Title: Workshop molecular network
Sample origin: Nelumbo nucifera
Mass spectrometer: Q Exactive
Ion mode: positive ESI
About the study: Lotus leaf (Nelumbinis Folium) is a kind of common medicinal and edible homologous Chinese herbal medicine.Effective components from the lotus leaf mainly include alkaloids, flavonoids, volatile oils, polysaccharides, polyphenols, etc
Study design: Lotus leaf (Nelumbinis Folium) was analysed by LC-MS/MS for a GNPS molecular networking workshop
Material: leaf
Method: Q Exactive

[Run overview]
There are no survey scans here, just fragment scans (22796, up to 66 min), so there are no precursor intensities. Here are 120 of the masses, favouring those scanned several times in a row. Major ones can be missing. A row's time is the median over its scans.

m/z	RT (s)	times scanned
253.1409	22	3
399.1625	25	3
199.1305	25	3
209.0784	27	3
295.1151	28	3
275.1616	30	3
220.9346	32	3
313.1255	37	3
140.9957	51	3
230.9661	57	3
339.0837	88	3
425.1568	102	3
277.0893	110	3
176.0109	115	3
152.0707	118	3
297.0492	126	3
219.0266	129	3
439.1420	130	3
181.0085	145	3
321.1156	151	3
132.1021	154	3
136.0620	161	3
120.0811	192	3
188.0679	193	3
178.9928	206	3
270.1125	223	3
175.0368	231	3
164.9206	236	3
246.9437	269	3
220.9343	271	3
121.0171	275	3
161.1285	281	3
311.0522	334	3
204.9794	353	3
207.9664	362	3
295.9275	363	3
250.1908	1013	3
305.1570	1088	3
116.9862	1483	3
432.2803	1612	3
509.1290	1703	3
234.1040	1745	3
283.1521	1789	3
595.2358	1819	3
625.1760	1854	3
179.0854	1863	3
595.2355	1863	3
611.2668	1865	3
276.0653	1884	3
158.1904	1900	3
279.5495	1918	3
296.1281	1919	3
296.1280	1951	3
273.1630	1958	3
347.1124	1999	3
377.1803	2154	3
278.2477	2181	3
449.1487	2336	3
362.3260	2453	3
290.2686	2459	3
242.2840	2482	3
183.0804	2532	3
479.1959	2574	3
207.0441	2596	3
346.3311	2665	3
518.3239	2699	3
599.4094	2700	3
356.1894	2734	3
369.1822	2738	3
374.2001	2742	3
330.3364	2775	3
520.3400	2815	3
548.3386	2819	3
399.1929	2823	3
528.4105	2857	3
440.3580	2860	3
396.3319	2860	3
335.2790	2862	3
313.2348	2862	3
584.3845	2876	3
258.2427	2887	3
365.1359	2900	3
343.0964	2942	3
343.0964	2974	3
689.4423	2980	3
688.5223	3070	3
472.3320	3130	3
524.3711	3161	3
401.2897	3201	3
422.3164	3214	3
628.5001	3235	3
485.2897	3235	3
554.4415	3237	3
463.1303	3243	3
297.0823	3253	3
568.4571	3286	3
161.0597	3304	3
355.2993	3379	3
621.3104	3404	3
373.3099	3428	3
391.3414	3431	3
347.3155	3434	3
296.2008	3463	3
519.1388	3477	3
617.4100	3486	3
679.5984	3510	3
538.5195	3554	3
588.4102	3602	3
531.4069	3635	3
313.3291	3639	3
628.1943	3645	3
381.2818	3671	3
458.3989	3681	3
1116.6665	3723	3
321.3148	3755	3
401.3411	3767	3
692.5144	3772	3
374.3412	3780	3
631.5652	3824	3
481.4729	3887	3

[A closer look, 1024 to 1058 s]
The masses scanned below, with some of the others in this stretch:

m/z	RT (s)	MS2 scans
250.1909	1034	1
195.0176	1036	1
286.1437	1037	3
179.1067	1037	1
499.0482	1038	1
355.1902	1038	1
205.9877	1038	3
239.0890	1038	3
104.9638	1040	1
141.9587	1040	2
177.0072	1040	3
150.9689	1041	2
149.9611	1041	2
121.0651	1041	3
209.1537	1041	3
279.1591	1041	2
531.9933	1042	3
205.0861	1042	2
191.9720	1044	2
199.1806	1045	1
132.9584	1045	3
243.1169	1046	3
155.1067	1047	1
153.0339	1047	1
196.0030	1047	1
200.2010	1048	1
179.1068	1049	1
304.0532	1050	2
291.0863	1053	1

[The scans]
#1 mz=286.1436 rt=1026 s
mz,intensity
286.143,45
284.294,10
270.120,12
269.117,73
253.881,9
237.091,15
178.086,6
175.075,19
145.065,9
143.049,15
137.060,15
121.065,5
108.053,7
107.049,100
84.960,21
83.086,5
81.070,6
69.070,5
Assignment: Tentative: Coclaurine (C17H19NO3, [M+H]+), COc1cc2c(cc1O)C(Cc1ccc(O)cc1)NCC2, or a close isomer.
Peaks: 286.143 C17H20NO3+ precursor; 269.117 C17H17O3+ loss of NH3; 237.091 C16H13O2+; 178.086 C10H12NO2+; 175.075 C11H11O2+; 145.065 C10H9O+; 143.049 C10H7O+; 137.060 C8H9O2+; 121.065 C8H9O+; 107.049 C7H7O+

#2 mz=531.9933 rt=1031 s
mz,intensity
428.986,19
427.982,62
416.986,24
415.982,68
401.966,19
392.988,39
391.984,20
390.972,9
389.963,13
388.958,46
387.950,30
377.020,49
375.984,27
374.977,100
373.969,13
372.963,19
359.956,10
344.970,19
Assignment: Reads as inorganic or metal-containing ion. (p = 0.80)

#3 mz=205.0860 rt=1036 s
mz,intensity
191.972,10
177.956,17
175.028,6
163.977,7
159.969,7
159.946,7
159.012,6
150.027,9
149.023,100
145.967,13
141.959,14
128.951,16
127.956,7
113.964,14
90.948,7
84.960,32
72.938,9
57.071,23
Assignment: Tentative composition C12H13O3+. (p = 0.78).
Chance of each structure: Monobutyl phthalate, CCCCOC(=O)c1ccccc1C(=O)O as [M+H-H2O]+ (15%); 5-tert-butyl-2-benzofuran-1,3-dione, CC(C)(C)c1ccc2c(c1)C(=O)OC2=O as [M+H]+ (5%); other (80%)
Peaks: 149.023 C8H5O3+ loss of C4H8; 57.071 C4H9+

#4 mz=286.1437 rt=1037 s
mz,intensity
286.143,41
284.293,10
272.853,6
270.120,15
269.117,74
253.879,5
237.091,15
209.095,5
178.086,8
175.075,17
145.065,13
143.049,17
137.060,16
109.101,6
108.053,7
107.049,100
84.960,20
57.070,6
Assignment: The ion is C17H20NO3+. (p = 1.00). Class: Isoquinolines and derivatives.
Peaks: 286.143 C17H20NO3+ precursor; 269.117 C17H17O3+ loss of NH3; 237.091 C16H13O2+; 209.095 C15H13O+ loss of C2H7NO2; 178.086 C10H12NO2+; 175.075 C11H11O2+; 145.065 C10H9O+; 143.049 C10H7O+; 137.060 C8H9O2+; 109.101 C8H13+; 107.049 C7H7O+; 57.070 C4H9+

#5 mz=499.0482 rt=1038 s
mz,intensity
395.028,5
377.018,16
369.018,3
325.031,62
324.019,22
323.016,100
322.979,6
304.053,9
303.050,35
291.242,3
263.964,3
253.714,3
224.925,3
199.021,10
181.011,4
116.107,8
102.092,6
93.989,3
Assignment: C21H16NaO13+; most likely C21H16O13 as [M+Na]+. No structure assigned.

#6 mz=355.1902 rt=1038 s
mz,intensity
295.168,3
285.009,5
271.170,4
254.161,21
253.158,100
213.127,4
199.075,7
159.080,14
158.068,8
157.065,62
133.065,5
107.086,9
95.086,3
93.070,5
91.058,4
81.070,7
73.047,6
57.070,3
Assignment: C22H27O4+; most likely C22H26O4 as [M+H]+. No structure assigned. (p = 0.99). Class: Steroids and steroid derivatives.
Chance of each structure for C22H26O4 [M+H]+: CC(=O)Oc1ccc2c(c1)CCC1C2=CCC2(C)C(OC(C)=O)CCC12 (37%); other (63%)
Peaks: 253.158 C18H21O+; 199.075 C13H11O2+; 159.080 C11H11O+; 157.065 C11H9O+; 133.065 C9H9O+; 107.086 C8H11+; 93.070 C7H9+; 81.070 C6H9+

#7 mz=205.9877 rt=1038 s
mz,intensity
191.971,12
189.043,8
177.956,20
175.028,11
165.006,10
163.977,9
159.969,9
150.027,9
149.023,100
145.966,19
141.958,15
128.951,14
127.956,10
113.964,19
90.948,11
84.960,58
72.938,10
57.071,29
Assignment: Mass differences fit C2H4 to 177.956, C2H4O2 to 145.966.

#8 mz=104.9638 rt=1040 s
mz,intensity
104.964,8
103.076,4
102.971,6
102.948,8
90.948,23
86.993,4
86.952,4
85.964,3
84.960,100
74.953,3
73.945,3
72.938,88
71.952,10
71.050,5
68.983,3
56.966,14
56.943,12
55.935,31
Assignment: Reads as inorganic or metal-containing ion. (p = 0.80)

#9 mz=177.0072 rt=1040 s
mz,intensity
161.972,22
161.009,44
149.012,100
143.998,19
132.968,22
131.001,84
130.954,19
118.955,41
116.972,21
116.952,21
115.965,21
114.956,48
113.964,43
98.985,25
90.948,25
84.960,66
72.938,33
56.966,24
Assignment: Reads as inorganic or metal-containing ion. (p = 0.65)

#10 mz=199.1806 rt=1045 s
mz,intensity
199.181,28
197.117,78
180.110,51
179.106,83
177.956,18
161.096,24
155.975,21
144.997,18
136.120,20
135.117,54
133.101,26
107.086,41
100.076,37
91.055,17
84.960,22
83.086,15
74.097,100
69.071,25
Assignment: Tentative composition C11H23N2O+. The call may need more than this one scan.

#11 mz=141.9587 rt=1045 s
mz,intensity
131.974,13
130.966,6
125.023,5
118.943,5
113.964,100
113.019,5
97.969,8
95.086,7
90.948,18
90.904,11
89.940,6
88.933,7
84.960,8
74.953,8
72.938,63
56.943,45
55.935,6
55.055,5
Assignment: Reads as inorganic or metal-containing ion. (p = 0.80)

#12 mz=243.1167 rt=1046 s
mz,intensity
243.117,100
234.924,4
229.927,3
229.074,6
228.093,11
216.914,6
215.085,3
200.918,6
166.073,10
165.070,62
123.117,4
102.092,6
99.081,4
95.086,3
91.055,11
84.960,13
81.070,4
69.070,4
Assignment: [M+H-H2O]+ of C19H16O; best candidate, uncertain: Triphenylmethanol, OC(c1ccccc1)(c1ccccc1)c1ccccc1. (p = 0.56).
Chance of each structure: Triphenylmethanol, OC(c1ccccc1)(c1ccccc1)c1ccccc1 as [M+H-H2O]+ (56%); 9-phenyl-9H-fluorene, c1ccc(C2c3ccccc3-c3ccccc32)cc1 as [M+H]+ (3%); other (41%)
Peaks: 243.117 C19H15+ precursor; 228.093 C18H12+•; 165.070 C13H9+ loss of C6H6; 91.055 C7H7+

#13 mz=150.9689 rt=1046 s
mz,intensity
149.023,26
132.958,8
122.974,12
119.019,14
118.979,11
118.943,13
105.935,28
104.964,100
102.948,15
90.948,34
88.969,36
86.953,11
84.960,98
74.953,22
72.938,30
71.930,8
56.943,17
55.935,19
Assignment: Reads as inorganic or metal-containing ion. (p = 0.80)

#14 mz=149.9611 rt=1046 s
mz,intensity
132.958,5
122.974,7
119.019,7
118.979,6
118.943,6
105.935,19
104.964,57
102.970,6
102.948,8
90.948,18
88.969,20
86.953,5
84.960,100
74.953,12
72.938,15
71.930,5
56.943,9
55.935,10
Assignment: Reads as inorganic or metal-containing ion. (p = 0.80)

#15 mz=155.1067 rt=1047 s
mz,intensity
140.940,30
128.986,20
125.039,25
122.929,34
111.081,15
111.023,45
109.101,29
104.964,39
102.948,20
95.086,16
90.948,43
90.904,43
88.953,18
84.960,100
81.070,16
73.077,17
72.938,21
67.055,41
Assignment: C9H15O2+; most likely C9H14O2 as [M+H]+. No structure assigned. Much of the strong signal is not assigned to this ion.

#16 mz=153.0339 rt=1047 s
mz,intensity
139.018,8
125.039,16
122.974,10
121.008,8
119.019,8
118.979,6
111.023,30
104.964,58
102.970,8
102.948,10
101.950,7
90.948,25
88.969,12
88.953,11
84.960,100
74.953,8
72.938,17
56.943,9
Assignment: Mass differences fit CO to 125.039, C2H2O to 111.023.

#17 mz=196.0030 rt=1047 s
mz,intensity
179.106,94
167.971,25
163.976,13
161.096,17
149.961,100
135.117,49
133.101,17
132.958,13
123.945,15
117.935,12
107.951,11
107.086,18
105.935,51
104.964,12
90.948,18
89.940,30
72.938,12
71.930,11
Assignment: Reads as inorganic or metal-containing ion. (p = 0.80)

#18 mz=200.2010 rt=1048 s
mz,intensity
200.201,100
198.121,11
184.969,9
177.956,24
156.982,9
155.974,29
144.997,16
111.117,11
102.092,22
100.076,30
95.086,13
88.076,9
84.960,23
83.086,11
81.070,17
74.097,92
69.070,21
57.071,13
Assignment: The ion is C12H26NO+. (p = 1.00).
Peaks: 200.201 C12H26NO+ precursor; 111.117 C8H15+ loss of C4H11NO; 95.086 C7H11+; 83.086 C6H11+; 81.070 C6H9+; 69.070 C5H9+; 57.071 C4H9+

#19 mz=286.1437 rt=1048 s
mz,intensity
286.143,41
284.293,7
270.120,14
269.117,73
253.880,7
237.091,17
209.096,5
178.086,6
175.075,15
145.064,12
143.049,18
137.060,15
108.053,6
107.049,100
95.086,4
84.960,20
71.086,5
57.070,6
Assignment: [M+H]+ of C17H19NO3. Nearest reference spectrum Coclaurine, COc1cc2c(cc1O)C(Cc1ccc(O)cc1)NCC2; the fit is partial, so an isomer is as likely.
Peaks: 269.117 C17H17O3+ loss of NH3; 237.091 C16H13O2+; 209.096 C15H13O+ loss of C2H7NO2; 178.086 C10H12NO2+; 175.075 C11H11O2+; 145.064 C10H9O+; 143.049 C10H7O+; 137.060 C8H9O2+; 107.049 C7H7O+

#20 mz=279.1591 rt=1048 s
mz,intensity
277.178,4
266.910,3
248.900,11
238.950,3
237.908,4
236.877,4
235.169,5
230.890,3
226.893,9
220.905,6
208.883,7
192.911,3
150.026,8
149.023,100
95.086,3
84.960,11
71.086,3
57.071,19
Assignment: C16H23O4+; most likely C16H22O4 as [M+H]+. No structure assigned. (p = 0.83). Class: Benzene and substituted derivatives.
Chance of each structure for C16H22O4 [M+H]+: Octyl hydrogen phthalate, CCCCCCCCOC(=O)c1ccccc1C(=O)O (13%); Diisobutyl phthalate, CC(C)COC(=O)c1ccccc1C(=O)OCC(C)C (9%); MEHP, CCCCC(CC)COC(=O)c1ccccc1C(=O)O (7%); Dibutyl phthalate, CCCCOC(=O)c1ccccc1C(=O)OCCCC (6%); other (65%)
Peaks: 235.169 C15H23O2+ loss of CO2; 149.023 C8H5O3+; 57.071 C4H9+

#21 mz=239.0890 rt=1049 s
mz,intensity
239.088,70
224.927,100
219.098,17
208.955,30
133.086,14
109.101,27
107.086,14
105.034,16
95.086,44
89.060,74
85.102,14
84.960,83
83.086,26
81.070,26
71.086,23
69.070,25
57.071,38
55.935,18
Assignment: Tentative composition C10H16NaO5+. The call may need more than this one scan. (p = 0.75).
Peaks: 239.088 C10H16NaO5+ precursor; 133.086 C6H13O3+; 109.101 C8H13+; 107.086 C8H11+; 105.034 C7H5O+; 95.086 C7H11+; 89.060 C4H9O2+; 85.102 C6H13+; 83.086 C6H11+; 81.070 C6H9+; 71.086 C5H11+; 69.070 C5H9+; 57.071 C4H9+

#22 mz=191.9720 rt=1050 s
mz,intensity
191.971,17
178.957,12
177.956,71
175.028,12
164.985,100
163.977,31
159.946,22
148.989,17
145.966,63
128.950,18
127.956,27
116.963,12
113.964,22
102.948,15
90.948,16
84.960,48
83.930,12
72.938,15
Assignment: Reads as inorganic or metal-containing ion. (p = 0.80)

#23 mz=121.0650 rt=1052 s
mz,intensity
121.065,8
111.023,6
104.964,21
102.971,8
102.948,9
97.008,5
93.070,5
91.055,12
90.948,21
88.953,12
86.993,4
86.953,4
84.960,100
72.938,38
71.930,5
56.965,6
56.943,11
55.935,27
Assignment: Tentative composition C8H9O+. The call may need more than this one scan. Much of the strong signal is not assigned to this ion.

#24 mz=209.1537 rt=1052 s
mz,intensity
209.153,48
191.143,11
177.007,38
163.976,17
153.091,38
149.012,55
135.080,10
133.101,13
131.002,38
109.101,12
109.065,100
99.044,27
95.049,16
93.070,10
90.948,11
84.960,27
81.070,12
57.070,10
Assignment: C13H21O2+; most likely C13H20O2 as [M+H]+. No structure assigned. (p = 0.82).
Peaks: 209.153 C13H21O2+ precursor; 191.143 C13H19O+ loss of H2O; 153.091 C9H13O2+ loss of C4H8; 135.080 C9H11O+ loss of C4H10O; 133.101 C10H13+ loss of C3H8O2; 109.101 C8H13+; 109.065 C7H9O+; 99.044 C5H7O2+; 95.049 C6H7O+; 93.070 C7H9+; 81.070 C6H9+; 57.070 C4H9+

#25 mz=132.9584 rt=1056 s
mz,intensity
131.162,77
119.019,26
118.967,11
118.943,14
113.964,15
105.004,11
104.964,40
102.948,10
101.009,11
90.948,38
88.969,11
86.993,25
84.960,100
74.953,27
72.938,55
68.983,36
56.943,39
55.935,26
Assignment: Reads as inorganic or metal-containing ion. (p = 0.80)

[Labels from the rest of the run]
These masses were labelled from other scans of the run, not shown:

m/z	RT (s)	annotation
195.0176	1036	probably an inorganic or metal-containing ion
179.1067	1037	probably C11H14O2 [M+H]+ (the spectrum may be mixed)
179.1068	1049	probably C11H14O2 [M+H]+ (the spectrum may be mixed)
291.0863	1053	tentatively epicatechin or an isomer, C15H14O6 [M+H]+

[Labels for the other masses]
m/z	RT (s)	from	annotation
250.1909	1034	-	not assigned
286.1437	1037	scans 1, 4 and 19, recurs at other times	tentatively Coclaurine or an isomer, C17H19NO3 [M+H]+ (perhaps background, or a peak's tail)
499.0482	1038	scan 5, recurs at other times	probably C21H16O13 [M+Na]+ (perhaps background, or a peak's tail)
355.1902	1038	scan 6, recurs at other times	probably C22H26O4 [M+H]+ (perhaps background, or a peak's tail)
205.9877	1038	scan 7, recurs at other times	not assigned (perhaps background, or a peak's tail)
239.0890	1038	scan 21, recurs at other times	tentatively C10H16NaO5+ (perhaps background, or a peak's tail)
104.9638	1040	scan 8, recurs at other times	probably an inorganic or metal-containing ion (perhaps background, or a peak's tail)
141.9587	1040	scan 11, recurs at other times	probably an inorganic or metal-containing ion (perhaps background, or a peak's tail)
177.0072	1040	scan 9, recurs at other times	probably an inorganic or metal-containing ion (perhaps background, or a peak's tail)
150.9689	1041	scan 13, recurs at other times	probably an inorganic or metal-containing ion (perhaps background, or a peak's tail)
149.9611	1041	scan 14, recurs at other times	probably an inorganic or metal-containing ion (perhaps background, or a peak's tail)
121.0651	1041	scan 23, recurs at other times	tentatively C8H9O+ (the spectrum may be mixed) (perhaps background, or a peak's tail)
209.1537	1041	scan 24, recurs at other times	probably C13H20O2 [M+H]+ (perhaps background, or a peak's tail)
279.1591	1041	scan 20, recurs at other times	probably C16H22O4 [M+H]+ (perhaps background, or a peak's tail)
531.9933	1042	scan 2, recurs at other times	probably an inorganic or metal-containing ion (perhaps background, or a peak's tail)
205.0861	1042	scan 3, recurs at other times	tentatively C12H13O3+ (perhaps background, or a peak's tail)
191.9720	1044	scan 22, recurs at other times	probably an inorganic or metal-containing ion (perhaps background, or a peak's tail)
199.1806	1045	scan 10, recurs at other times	tentatively C11H23N2O+ (perhaps background, or a peak's tail)
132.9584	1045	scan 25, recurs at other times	probably an inorganic or metal-containing ion (perhaps background, or a peak's tail)
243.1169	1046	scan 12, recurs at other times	tentatively Triphenylmethanol, C19H16O [M+H-H2O]+ (perhaps background, or a peak's tail)
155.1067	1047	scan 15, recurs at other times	probably C9H14O2 [M+H]+ (the spectrum may be mixed) (perhaps background, or a peak's tail)
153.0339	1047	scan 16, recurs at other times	not assigned (perhaps background, or a peak's tail)
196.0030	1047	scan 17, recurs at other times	probably an inorganic or metal-containing ion (perhaps background, or a peak's tail)
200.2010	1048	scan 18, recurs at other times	C12H26NO+ (perhaps background, or a peak's tail)
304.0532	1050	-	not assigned